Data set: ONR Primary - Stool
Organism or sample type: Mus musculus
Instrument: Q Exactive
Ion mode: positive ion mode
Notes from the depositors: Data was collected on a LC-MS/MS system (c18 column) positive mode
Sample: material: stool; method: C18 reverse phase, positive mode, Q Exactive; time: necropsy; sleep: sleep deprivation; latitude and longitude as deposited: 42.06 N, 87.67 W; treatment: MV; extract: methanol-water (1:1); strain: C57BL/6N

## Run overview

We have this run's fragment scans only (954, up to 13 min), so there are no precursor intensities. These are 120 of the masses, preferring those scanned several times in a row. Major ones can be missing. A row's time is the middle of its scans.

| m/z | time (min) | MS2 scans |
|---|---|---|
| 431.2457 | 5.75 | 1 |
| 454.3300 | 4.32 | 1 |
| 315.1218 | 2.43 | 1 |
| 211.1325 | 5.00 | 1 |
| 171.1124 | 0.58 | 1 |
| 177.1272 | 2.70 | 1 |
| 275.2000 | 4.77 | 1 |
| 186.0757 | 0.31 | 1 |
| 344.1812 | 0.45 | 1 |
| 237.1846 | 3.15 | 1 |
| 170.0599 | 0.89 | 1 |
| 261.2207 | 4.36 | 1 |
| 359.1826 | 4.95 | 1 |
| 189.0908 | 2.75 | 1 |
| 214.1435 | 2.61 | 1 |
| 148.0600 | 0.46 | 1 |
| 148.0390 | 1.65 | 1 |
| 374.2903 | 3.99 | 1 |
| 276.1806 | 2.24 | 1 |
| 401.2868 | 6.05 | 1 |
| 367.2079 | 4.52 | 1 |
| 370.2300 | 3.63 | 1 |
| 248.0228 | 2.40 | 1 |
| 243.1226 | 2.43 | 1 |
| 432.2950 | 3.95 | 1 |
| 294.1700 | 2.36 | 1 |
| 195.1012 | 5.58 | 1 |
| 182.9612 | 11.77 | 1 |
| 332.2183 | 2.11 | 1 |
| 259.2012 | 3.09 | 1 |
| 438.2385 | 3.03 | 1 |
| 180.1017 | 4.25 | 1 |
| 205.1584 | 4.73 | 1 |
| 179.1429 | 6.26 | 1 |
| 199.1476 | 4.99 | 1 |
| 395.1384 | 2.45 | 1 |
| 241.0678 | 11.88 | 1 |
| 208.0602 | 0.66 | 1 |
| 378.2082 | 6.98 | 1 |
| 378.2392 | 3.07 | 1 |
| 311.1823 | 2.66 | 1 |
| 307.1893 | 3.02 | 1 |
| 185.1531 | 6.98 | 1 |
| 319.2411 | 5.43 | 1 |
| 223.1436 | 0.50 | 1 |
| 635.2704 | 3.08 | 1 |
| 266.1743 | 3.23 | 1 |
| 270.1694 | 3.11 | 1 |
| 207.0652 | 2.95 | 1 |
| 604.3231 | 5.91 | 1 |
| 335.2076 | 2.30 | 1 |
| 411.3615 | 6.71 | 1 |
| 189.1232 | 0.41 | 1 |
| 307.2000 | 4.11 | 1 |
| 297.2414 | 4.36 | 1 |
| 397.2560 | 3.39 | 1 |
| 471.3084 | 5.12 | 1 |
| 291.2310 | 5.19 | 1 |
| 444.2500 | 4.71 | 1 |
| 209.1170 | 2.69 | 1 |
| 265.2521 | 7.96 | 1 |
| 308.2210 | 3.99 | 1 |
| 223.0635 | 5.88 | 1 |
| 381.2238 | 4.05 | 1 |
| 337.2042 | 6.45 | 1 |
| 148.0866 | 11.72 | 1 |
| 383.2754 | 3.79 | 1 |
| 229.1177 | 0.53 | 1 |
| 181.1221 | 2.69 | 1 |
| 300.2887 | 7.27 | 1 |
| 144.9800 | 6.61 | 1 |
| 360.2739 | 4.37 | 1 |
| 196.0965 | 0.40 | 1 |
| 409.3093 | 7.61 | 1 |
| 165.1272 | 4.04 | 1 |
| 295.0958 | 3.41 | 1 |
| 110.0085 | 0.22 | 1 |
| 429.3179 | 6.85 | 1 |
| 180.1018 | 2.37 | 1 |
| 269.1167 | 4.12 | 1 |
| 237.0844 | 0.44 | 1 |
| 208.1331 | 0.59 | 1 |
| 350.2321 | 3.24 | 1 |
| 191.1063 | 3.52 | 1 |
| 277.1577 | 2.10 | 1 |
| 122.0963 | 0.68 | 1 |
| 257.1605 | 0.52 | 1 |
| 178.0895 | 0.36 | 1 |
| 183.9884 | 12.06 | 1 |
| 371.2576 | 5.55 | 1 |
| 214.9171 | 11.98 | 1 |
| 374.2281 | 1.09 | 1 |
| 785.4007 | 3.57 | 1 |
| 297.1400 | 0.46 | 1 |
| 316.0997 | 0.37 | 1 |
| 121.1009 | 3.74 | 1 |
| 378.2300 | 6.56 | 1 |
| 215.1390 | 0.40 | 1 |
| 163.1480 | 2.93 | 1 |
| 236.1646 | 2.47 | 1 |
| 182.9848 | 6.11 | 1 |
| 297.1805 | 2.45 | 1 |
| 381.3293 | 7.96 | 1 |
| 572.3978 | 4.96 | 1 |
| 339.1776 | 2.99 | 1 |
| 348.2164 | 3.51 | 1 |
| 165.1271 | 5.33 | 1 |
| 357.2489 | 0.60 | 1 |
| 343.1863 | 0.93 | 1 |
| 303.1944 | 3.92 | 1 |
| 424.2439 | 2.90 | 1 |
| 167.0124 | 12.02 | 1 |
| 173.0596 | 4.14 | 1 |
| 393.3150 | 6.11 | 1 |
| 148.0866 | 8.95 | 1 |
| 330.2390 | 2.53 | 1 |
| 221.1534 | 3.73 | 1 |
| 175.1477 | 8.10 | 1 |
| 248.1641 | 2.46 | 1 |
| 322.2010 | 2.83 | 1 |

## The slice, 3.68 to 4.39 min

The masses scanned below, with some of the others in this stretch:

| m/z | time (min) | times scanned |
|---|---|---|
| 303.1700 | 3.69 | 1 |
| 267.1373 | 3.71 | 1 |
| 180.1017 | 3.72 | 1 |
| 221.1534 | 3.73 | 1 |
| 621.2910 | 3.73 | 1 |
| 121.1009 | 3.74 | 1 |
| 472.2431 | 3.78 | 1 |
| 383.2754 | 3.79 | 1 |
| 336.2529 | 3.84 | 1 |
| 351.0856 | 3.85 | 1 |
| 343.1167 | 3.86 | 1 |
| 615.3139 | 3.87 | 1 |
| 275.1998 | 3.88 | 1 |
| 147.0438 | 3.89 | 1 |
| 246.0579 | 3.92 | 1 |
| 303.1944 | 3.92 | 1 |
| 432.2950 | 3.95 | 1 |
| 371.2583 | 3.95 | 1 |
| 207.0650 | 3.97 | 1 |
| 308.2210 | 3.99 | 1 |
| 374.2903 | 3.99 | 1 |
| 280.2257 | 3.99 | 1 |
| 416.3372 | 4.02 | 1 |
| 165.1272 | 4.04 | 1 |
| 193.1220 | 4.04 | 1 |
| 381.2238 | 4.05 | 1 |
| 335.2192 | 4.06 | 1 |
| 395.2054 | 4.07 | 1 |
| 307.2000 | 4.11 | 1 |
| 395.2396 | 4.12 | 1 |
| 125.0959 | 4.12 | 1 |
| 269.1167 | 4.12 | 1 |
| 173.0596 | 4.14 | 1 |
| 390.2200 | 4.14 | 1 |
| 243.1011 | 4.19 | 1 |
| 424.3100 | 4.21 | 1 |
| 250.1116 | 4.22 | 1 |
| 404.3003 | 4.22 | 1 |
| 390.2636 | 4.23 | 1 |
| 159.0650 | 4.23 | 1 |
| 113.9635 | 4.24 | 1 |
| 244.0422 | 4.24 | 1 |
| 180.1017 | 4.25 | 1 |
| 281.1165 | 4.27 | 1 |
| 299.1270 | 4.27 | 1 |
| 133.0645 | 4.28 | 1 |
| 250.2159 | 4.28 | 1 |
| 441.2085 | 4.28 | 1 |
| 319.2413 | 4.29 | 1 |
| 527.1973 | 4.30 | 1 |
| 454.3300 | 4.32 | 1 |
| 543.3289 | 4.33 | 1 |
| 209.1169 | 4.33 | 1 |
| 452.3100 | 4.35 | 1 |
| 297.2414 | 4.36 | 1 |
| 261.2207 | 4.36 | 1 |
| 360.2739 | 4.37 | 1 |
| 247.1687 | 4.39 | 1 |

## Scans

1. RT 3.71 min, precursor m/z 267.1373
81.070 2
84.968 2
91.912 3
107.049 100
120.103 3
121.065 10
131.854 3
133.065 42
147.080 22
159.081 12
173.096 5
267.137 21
Ion formula C18H19O2+; adduct and structure open. Confidence 1.00.
Annotated peaks:
  107.049 C7H7O+
  121.065 C8H9O+
  133.065 C9H9O+
  147.080 C10H11O+
  159.081 C11H11O+
  173.096 C12H13O+ loss of C6H6O
  267.137 precursor

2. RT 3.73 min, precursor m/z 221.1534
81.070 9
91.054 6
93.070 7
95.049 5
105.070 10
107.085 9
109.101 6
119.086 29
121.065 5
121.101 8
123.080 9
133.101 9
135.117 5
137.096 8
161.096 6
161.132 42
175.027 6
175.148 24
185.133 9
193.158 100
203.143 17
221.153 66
Ion formula C14H21O2+; adduct and structure open. Confidence 1.00.
Annotated peaks:
  81.070 C6H9+
  91.054 C7H7+
  93.070 C7H9+
  95.049 C6H7O+
  105.070 C8H9+
  107.085 C8H11+
  109.101 C8H13+
  119.086 C9H11+
  121.065 C8H9O+
  121.101 C9H13+
  123.080 C8H11O+ loss of C6H10O
  133.101 C10H13+ loss of C4H8O2
  135.117 C10H15+ loss of C4H6O2
  137.096 C9H13O+ loss of C5H8O
  161.096 C11H13O+ loss of C3H8O
  161.132 C12H17+ loss of C2H4O2
  175.148 C13H19+ loss of CH2O2
  185.133 C14H17+ loss of 2 H2O
  193.158 C13H21O+ loss of CO
  203.143 C14H19O+ loss of H2O
  221.153 precursor

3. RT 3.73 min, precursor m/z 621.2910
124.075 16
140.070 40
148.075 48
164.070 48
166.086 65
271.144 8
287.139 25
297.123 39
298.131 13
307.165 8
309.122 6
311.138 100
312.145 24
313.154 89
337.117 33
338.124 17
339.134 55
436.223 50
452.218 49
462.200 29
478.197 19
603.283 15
C33H41N4O8+; most likely C33H40N4O8 as [M+H]+. No structure assigned. Confidence 0.97.
Annotated peaks:
  124.075 C7H10NO+
  140.070 C7H10NO2+
  148.075 C9H10NO+
  164.070 C9H10NO2+
  166.086 C9H12NO2+
  271.144 C16H19N2O2+
  287.139 C16H19N2O3+
  297.123 C17H17N2O3+
  298.131 C17H18N2O3+•
  307.165 C16H23N2O4+
  309.122 C18H17N2O3+
  311.138 C18H19N2O3+
  312.145 C15H22NO6+
  313.154 C18H21N2O3+
  337.117 C19H17N2O4+
  338.124 C16H20NO7+
  339.134 C19H19N2O4+
  436.223 C25H30N3O4+
  452.218 C25H30N3O5+
  462.200 C26H28N3O5+
  478.197 C26H28N3O6+
  603.283 C33H39N4O7+ loss of H2O

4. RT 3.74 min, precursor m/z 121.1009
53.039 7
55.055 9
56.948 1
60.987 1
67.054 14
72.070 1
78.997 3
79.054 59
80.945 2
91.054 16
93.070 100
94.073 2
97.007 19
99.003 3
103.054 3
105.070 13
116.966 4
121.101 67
Ion formula C9H13+; adduct and structure open. Confidence 1.00.
Annotated peaks:
  53.039 C4H5+ loss of C5H8
  55.055 C4H7+ loss of C5H6
  67.054 C5H7+ loss of C4H6
  79.054 C6H7+ loss of C3H6
  91.054 C7H7+ loss of C2H6
  93.070 C7H9+ loss of C2H4
  105.070 C8H9+ loss of CH4
  121.101 precursor

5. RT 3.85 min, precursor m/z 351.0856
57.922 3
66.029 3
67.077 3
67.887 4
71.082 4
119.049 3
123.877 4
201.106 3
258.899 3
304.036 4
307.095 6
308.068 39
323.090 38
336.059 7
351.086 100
Ion formula C20H15O6+; adduct and structure open. Confidence 0.97.
Annotated peaks:
  119.049 C8H7O+
  307.095 C19H15O4+ loss of CO2
  308.068 C18H12O5+•
  323.090 C19H15O5+ loss of CO
  351.086 precursor

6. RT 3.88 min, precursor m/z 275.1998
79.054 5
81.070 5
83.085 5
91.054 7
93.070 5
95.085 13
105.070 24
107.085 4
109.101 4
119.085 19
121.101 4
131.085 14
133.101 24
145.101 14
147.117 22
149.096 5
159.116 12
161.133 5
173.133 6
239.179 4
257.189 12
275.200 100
Ion formula C18H27O2+; adduct and structure open. Confidence 1.00. Likely class: Fatty Acyls.
Annotated peaks:
  79.054 C6H7+
  81.070 C6H9+
  83.085 C6H11+
  91.054 C7H7+
  93.070 C7H9+
  95.085 C7H11+
  105.070 C8H9+
  107.085 C8H11+
  109.101 C8H13+
  119.085 C9H11+
  121.101 C9H13+
  131.085 C10H11+
  133.101 C10H13+
  145.101 C11H13+
  147.117 C11H15+
  149.096 C10H13O+
  159.116 C12H15+
  161.133 C12H17+
  173.133 C13H17+
  239.179 C18H23+ loss of 2 H2O
  257.189 C18H25O+ loss of H2O
  275.200 precursor

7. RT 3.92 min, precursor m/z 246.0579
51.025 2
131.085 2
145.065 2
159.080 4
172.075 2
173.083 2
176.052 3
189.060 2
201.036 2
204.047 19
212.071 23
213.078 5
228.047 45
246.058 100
C13H12NO2S+; most likely C13H11NO2S as [M+H]+. No structure assigned. Confidence 0.97.
Annotated peaks:
  131.085 C10H11+
  145.065 C10H9O+
  159.080 C11H11O+ loss of C2HNOS
  172.075 C11H10NO+ loss of C2H2OS
  176.052 C10H10NS+ loss of C3H2O2
  204.047 C11H10NOS+ loss of C2H2O
  212.071 C13H10NO2+ loss of H2S
  213.078 C13H11NO2+•
  228.047 C13H10NOS+ loss of H2O
  246.058 precursor

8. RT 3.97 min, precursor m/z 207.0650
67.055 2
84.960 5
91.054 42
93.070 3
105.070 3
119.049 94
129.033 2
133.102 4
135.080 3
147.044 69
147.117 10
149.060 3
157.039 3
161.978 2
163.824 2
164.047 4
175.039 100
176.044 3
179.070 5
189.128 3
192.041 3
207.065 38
Level 2: Sinapic acid | C11H12O5 | [M+H-H2O]+ | COc1cc(C=CC(=O)O)cc(OC)c1O.
Annotated peaks:
  91.054 C7H7+ benzyl/tropylium
  119.049 C8H7O+ loss of C3H4O3
  147.044 C9H7O2+ coumaroyl acylium
  175.039 C10H7O3+ loss of CH4O
  179.070 C10H11O3+ loss of CO
  207.065 precursor

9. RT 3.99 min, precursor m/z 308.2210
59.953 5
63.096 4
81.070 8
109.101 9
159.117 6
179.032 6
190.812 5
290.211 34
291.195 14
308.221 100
Ion formula C18H30NO3+; adduct and structure open. Confidence 0.98.
Annotated peaks:
  81.070 C6H9+
  109.101 C8H13+
  159.117 C12H15+
  290.211 C18H28NO2+ loss of H2O
  291.195 C18H27O3+ loss of NH3
  308.221 precursor

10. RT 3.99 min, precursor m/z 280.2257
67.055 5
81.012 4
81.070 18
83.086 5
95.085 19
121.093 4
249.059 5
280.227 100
Ion formula C17H30NO2+; adduct and structure open. Confidence 0.97.
Annotated peaks:
  67.055 C5H7+
  81.070 C6H9+
  83.086 C6H11+
  95.085 C7H11+
  280.227 precursor

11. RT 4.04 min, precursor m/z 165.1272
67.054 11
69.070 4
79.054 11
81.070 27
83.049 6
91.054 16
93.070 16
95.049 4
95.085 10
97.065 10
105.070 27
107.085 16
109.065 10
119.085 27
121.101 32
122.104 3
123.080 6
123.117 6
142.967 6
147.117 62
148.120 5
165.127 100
C11H17O+; most likely C11H16O as [M+H]+. No structure assigned. Confidence 0.82.
Ranked candidates for C11H16O [M+H]+:
  bicyclo[5.3.1]undec-7-en-2-one, O=C1CCCCC2=CCCC1C2 (10%)
  other (90%)
Annotated peaks:
  67.054 C5H7+ loss of C6H10O
  69.070 C5H9+ loss of C6H8O
  79.054 C6H7+ loss of C5H10O
  81.070 C6H9+ loss of C5H8O
  83.049 C5H7O+ loss of C6H10
  91.054 C7H7+ loss of C4H10O
  93.070 C7H9+ loss of C4H8O
  95.049 C6H7O+ loss of C5H10
  95.085 C7H11+ loss of C4H6O
  97.065 C6H9O+ loss of C5H8
  105.070 C8H9+ loss of C3H8O
  107.085 C8H11+ loss of C3H6O
  109.065 C7H9O+ loss of C4H8
  119.085 C9H11+ loss of C2H6O
  121.101 C9H13+ loss of C2H4O
  123.080 C8H11O+ loss of C3H6
  123.117 C9H15+ loss of C2H2O
  147.117 C11H15+ loss of H2O
  165.127 precursor

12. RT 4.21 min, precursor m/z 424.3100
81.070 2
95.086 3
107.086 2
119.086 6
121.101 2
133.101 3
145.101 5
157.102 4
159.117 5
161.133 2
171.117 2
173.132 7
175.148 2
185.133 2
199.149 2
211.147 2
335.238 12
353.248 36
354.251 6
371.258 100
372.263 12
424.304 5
By mass alone: 173.132 C13H17+, 159.117 C12H15+, 119.086 C9H11+.

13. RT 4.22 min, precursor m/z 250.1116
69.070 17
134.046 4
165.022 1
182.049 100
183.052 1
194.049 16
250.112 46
[M+H]+ of C11H15N5S; best candidate, uncertain: N-(3-methylbut-2-enyl)-2-methylsulfanyl-7H-purin-6-amine, CSc1nc(NCC=C(C)C)c2[nH]cnc2n1. Confidence 0.62.
Ranked candidates for C11H15N5S [M+H]+:
  N-(3-methylbut-2-enyl)-2-methylsulfanyl-7H-purin-6-amine, CSc1nc(NCC=C(C)C)c2[nH]cnc2n1 (62%)
  other (38%)
Annotated peaks:
  69.070 C5H9+
  182.049 C6H8N5S+ loss of C5H8
  194.049 C7H8N5S+ loss of C4H8
  250.112 precursor

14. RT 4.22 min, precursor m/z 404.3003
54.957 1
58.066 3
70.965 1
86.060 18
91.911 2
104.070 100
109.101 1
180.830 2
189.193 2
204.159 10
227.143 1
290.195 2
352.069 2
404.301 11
Best ion formula, uncertain: C21H42NO6+. Another ion of the same compound would help confirm this. Confidence 0.56.
Annotated peaks:
  86.060 C4H8NO+
  104.070 C4H10NO2+
  204.159 C10H22NO3+
  404.301 precursor

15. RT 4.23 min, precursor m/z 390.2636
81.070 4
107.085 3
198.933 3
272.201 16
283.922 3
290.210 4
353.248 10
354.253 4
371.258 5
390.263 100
Best ion formula, uncertain: C23H36NO4+. Confidence 0.81.
Ranked candidates for C23H35NO4 [M+H]+:
  CC(C)(C)OC(=O)N1CC2C3CC(=O)CC3(C)CCC2C2(C)CCC(O)C=C12 (9%)
  CC1C(=O)C(=CO)CC2(C)C3=CCCCC3(CNC(=O)OC(C)(C)C)CCC12 (5%)
  CC(C)(C)OC(=O)N1CCCC1CCCCCC(Cc1ccccc1)C(=O)O (3%)
  other (83%)
Annotated peaks:
  81.070 C6H9+
  107.085 C8H11+
  272.201 C18H26NO+
  290.210 C18H28NO2+
  390.263 precursor

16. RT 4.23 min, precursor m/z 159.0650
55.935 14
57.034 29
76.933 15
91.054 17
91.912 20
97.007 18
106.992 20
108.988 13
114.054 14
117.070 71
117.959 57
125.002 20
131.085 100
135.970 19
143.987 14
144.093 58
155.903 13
Best ion formula, uncertain: C7H11O4+. A better scan would help confirm this.

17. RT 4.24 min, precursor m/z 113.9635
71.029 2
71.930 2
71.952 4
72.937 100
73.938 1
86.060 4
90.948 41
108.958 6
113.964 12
Reads as iron adduct ion (FeC2H4NO+). Confidence 0.97.

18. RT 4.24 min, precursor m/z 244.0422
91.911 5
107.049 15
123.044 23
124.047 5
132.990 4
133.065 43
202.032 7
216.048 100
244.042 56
Best ion formula, uncertain: C13H10NO2S+. Confidence 0.78.
Annotated peaks:
  107.049 C7H7O+
  123.044 C7H7O2+
  202.032 C11H8NOS+ loss of C2H2O
  216.048 C12H10NOS+ loss of CO
  244.042 precursor

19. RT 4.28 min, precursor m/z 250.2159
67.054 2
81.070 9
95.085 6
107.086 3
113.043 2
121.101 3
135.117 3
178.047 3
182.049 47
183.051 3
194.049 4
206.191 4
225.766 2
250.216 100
Ion formula C16H28NO+; adduct and structure open. A better scan would help confirm this.

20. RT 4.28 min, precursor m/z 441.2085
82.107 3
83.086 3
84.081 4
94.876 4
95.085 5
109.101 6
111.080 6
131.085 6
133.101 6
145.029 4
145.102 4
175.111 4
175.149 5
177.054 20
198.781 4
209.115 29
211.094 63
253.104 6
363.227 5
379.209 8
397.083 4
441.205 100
By mass alone: 133.101 C10H13+, 131.085 C10H11+, 109.101 C8H13+, 95.085 C7H11+, 84.081 C5H10N+, 83.086 C6H11+.

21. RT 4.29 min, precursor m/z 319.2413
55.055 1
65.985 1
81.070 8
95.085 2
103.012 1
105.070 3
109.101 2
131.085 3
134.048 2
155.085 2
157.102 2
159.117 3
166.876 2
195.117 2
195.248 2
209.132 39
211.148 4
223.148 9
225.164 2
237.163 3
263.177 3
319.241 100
Best ion formula, uncertain: C24H31+. A better scan would help confirm this. Confidence 0.69.
Annotated peaks:
  81.070 C6H9+
  95.085 C7H11+
  105.070 C8H9+
  109.101 C8H13+
  131.085 C10H11+
  155.085 C12H11+
  157.102 C12H13+
  159.117 C12H15+
  195.117 C15H15+
  209.132 C16H17+
  211.148 C16H19+
  223.148 C17H19+ loss of C7H12
  225.164 C17H21+ loss of C7H10
  237.163 C18H21+ loss of C6H10
  319.241 precursor

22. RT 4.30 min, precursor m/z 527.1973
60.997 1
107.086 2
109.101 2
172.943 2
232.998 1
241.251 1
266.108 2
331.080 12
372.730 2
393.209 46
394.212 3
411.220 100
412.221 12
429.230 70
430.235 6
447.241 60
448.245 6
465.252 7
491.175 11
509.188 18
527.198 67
Precursor loses H2O to 509.188, SO3 to 447.241.

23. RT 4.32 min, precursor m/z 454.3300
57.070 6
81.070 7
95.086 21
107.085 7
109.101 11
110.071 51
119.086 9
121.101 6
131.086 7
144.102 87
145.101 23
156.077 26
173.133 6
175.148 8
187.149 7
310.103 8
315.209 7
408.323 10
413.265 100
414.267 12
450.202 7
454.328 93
By mass alone: 173.133 C13H17+, 145.101 C11H13+, 144.102 C7H14NO2+, 131.086 C10H11+, 121.101 C9H13+, 119.086 C9H11+, 110.071 C5H8N3+, 109.101 C8H13+, 107.085 C8H11+, 95.086 C7H11+, 81.070 C6H9+, 57.070 C4H9+. Commonly read as 110.071 (histidine immonium), though other structures fit.

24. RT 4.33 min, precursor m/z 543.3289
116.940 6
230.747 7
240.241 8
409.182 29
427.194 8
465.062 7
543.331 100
Best ion formula, uncertain: C30H48NaO7+. A better scan would help confirm this.

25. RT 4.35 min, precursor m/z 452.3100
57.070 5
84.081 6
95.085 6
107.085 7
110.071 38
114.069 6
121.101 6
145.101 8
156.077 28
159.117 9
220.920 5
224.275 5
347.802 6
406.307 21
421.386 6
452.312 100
C24H42N3O5+; most likely C24H41N3O5 as [M+H]+. No structure assigned. A better scan would help confirm this. Confidence 0.82.
Ranked candidates for C24H41N3O5 [M+H]+:
  O=C(O)CCCCCCCCCCCCCCCCC(=O)NC(Cc1cnc[nH]1)C(=O)O (in silico) (17%)
  other (83%)
Annotated peaks:
  57.070 C4H9+
  84.081 C5H10N+
  95.085 C7H11+
  107.085 C8H11+
  110.071 C5H8N3+
  121.101 C9H13+
  145.101 C11H13+
  156.077 C6H10N3O2+
  159.117 C12H15+
  406.307 C23H40N3O3+ loss of CH2O2
  452.312 precursor

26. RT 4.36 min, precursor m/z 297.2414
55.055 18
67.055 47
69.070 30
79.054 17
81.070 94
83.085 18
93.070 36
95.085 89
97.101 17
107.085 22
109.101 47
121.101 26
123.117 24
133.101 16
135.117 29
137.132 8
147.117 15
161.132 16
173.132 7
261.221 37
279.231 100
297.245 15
Tentatively the lipid FA 18:1;O2 (C18H34O4, [M+H-H2O]+). Confidence 0.55.
Annotated peaks:
  55.055 C4H7+
  67.055 C5H7+
  69.070 C5H9+
  79.054 C6H7+
  81.070 C6H9+
  83.085 C6H11+
  93.070 C7H9+
  95.085 C7H11+
  97.101 C7H13+
  107.085 C8H11+
  109.101 C8H13+
  121.101 C9H13+
  123.117 C9H15+
  133.101 C10H13+
  135.117 C10H15+
  137.132 C10H17+
  147.117 C11H15+
  161.132 C12H17+
  261.221 C18H29O+ loss of 2 H2O
  279.231 C18H31O2+ loss of H2O
  297.245 precursor

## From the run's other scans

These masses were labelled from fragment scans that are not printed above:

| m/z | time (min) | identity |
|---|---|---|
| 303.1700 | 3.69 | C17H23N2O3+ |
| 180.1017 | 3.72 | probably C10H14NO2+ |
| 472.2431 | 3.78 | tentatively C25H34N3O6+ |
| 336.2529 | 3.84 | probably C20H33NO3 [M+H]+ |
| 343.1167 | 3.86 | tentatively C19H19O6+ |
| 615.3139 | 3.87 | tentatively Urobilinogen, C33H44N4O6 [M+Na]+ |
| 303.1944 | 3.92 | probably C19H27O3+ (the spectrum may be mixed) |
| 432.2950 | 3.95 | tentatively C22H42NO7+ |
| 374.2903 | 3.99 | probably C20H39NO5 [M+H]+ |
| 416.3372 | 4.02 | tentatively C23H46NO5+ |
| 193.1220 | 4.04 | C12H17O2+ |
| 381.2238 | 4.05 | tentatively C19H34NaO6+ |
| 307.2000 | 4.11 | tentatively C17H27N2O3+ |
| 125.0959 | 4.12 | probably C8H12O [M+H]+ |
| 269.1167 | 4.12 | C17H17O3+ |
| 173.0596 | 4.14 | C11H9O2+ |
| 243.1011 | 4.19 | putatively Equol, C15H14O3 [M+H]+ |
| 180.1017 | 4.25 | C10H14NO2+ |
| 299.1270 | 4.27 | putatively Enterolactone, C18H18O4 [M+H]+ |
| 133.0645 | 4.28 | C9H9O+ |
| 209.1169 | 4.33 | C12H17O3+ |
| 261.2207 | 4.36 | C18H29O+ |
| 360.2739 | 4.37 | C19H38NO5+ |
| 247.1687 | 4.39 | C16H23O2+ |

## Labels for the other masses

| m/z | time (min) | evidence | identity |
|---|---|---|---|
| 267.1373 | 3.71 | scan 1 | C18H19O2+ |
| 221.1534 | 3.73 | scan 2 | C14H21O2+ |
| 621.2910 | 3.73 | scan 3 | probably C33H40N4O8 [M+H]+ |
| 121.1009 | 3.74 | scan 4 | C9H13+ |
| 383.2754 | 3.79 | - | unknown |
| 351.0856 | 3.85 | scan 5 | C20H15O6+ |
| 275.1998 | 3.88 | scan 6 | C18H27O2+ |
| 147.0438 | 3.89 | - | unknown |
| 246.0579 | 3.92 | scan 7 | probably C13H11NO2S [M+H]+ |
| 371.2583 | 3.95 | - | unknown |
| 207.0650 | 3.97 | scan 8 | putatively Sinapic acid, C11H12O5 [M+H-H2O]+ |
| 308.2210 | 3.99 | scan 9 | C18H30NO3+ |
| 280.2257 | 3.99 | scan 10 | C17H30NO2+ |
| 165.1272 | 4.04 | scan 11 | probably C11H16O [M+H]+ |
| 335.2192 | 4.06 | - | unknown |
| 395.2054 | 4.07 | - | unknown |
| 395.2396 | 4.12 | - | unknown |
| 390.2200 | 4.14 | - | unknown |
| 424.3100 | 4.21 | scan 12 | unknown |
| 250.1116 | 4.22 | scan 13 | tentatively N-(3-methylbut-2-enyl)-2-methylsulfanyl-7H-purin-6-amine, C11H15N5S [M+H]+ |
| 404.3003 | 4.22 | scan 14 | tentatively C21H42NO6+ |
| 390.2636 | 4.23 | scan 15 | tentatively C23H36NO4+ |
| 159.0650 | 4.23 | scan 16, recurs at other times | tentatively C7H11O4+ (perhaps background, or a peak's tail) |
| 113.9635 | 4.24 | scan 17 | probably an iron adduct ion |
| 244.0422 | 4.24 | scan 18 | tentatively C13H10NO2S+ |
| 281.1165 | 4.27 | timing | probably [M+H-H2O]+ of the molecule that gives 299.1270 (putatively Enterolactone) |
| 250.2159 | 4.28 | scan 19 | probably C16H28NO+ |
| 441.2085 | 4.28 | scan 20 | unknown |
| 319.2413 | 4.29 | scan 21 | tentatively C24H31+ |
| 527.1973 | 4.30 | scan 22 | unknown |
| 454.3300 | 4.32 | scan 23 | unknown |
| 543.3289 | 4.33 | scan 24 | tentatively C30H48NaO7+ |
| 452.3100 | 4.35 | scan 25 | probably C24H41N3O5 [M+H]+ |
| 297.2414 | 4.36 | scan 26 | tentatively FA 18:1;O2, C18H34O4 [M+H-H2O]+ |

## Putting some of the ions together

- At 4.27 min, 2 masses probably come from one molecule, putatively Enterolactone (C18H18O4): 299.1270 [M+H]+ and 281.1165 [M+H-H2O]+.